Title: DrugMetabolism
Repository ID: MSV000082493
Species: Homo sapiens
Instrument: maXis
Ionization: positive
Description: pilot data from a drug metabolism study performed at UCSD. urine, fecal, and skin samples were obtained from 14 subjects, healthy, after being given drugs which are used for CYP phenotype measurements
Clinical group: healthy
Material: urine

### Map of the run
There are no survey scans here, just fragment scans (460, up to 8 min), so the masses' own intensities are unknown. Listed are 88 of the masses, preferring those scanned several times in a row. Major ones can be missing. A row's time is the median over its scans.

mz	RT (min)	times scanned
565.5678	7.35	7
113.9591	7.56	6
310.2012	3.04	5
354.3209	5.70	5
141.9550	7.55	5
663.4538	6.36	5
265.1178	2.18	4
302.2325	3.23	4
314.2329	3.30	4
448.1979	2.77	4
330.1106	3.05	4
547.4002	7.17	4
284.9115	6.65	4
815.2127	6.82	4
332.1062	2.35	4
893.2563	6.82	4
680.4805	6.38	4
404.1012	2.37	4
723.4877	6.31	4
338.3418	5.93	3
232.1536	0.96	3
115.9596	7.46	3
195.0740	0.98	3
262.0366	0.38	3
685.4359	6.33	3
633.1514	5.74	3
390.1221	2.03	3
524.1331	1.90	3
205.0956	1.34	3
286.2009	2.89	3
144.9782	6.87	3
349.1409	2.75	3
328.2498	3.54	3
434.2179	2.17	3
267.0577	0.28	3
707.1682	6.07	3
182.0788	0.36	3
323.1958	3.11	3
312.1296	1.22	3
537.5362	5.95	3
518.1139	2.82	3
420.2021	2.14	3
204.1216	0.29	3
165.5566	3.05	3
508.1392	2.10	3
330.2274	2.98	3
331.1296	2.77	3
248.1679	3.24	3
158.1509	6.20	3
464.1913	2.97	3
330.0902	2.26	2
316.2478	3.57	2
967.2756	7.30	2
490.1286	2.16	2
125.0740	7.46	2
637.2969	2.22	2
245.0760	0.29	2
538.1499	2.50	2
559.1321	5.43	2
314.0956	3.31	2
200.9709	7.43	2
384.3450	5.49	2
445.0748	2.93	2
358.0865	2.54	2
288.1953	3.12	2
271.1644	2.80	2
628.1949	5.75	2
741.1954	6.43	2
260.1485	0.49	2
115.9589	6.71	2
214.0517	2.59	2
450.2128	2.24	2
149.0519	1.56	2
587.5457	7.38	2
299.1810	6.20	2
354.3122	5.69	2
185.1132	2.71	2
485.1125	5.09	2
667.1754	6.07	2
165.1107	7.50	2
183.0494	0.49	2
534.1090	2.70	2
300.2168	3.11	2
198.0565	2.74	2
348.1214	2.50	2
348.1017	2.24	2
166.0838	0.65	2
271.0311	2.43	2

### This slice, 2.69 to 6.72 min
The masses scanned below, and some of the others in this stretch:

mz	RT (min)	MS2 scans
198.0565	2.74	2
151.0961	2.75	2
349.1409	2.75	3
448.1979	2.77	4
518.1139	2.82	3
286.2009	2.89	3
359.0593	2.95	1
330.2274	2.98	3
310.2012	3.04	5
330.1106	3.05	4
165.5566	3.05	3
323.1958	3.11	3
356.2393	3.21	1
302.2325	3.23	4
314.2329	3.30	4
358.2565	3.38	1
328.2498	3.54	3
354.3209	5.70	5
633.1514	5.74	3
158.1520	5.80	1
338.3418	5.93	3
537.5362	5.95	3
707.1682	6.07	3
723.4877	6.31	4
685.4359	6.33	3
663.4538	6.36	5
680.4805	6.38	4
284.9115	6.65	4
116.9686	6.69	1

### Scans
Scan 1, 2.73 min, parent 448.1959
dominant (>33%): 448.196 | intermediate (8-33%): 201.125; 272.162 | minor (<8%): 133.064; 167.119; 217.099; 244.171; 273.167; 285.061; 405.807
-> C23H30NO8+; most likely C23H29NO8 as [M+H]+. No structure assigned. This scan alone may not settle the call.
Annotated peaks: 133.064: C9H9O+; 201.125: C14H17O+; 217.099: C17H13+; 244.171: C16H22NO+; 272.162: C17H22NO2+ (C6H8O6 lost); 285.061: C12H13O8+ (C11H17N lost); 448.196: precursor

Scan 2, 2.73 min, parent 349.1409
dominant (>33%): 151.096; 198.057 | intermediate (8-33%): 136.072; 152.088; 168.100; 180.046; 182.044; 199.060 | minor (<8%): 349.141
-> Best ion formula, uncertain: C20H22NaO4+. This ion alone may not settle the call. Some main peaks are unassigned, so the spectrum may be mixed.

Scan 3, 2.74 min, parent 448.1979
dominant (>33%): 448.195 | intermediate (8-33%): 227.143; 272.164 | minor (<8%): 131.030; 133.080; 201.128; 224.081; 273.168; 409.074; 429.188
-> The ion is C23H30NO8+. This scan alone may not settle the call.

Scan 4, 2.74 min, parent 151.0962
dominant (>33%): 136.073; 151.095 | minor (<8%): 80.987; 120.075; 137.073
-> Best ion formula, uncertain: C7H11N4+.

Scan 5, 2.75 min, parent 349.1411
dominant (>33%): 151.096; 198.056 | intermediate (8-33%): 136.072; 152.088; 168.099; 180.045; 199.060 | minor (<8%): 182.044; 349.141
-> Best ion formula, uncertain: C20H22NaO4+. This ion alone may not settle the call. Some main peaks are unassigned, so the spectrum may be mixed.

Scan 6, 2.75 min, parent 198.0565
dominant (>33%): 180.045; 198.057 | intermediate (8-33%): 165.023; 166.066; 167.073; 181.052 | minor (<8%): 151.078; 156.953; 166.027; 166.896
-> Best ion formula, uncertain: C9H12NO2S+.
Annotated peaks: 180.045: C9H10NOS+ (H2O lost); 198.057: precursor

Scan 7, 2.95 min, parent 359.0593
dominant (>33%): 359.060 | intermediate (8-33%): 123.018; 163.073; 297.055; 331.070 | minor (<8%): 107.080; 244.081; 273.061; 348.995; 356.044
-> Ranked ion formulas (unconfirmed): C11H17N2NaO8P+ 0.21. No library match.

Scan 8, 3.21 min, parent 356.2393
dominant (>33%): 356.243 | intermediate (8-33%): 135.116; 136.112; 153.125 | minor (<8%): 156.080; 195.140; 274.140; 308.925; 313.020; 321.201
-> Best ion formula, uncertain: C19H34NO5+. This scan alone may not settle the call.

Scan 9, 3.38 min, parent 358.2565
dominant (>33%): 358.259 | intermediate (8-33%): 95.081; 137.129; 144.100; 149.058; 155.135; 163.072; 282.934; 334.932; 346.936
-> Best ion formula, uncertain: C19H36NO5+. This scan alone may not settle the call.

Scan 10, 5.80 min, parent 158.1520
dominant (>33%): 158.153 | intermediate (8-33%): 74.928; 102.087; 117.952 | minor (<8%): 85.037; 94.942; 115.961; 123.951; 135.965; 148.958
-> Likely inorganic or metal-containing ion. This scan alone may not settle the call.

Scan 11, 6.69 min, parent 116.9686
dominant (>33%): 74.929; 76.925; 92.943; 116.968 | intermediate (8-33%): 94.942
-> Likely inorganic or metal-containing ion.

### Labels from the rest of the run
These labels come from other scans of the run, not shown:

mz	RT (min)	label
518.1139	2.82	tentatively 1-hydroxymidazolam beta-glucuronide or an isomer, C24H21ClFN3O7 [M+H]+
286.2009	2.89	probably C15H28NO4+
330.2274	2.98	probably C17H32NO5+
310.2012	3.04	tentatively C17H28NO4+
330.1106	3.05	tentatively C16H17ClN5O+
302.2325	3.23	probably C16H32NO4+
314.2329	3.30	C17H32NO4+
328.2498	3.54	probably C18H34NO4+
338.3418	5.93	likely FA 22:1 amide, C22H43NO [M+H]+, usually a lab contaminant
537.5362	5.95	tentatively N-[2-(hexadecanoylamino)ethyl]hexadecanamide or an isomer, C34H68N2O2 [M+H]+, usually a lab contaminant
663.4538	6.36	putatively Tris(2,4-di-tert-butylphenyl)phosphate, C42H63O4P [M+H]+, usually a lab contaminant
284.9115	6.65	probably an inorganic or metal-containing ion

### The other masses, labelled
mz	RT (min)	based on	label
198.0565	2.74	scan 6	tentatively C9H12NO2S+
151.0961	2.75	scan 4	tentatively C7H11N4+
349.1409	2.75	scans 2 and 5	tentatively C20H22NaO4+ (the spectrum may be mixed)
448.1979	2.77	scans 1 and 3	probably C23H29NO8 [M+H]+
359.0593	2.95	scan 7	unassigned
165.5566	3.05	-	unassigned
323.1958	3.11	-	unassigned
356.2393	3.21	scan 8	tentatively C19H34NO5+
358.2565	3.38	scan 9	tentatively C19H36NO5+
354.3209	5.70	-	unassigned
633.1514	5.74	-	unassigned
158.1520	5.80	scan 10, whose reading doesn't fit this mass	unassigned
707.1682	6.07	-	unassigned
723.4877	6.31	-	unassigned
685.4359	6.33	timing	probably [M+Na]+ of the molecule that gives 663.4538 (putatively Tris(2,4-di-tert-butylphenyl)phosphate), usually a lab contaminant
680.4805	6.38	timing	probably [M+NH4]+ of the molecule that gives 663.4538 (putatively Tris(2,4-di-tert-butylphenyl)phosphate), usually a lab contaminant
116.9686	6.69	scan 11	probably an inorganic or metal-containing ion

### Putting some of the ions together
- At 6.36 min, 3 masses probably come from one molecule, putatively Tris(2,4-di-tert-butylphenyl)phosphate (C42H63O4P), usually a lab contaminant: 663.4538 [M+H]+, 685.4359 [M+Na]+ and 680.4805 [M+NH4]+.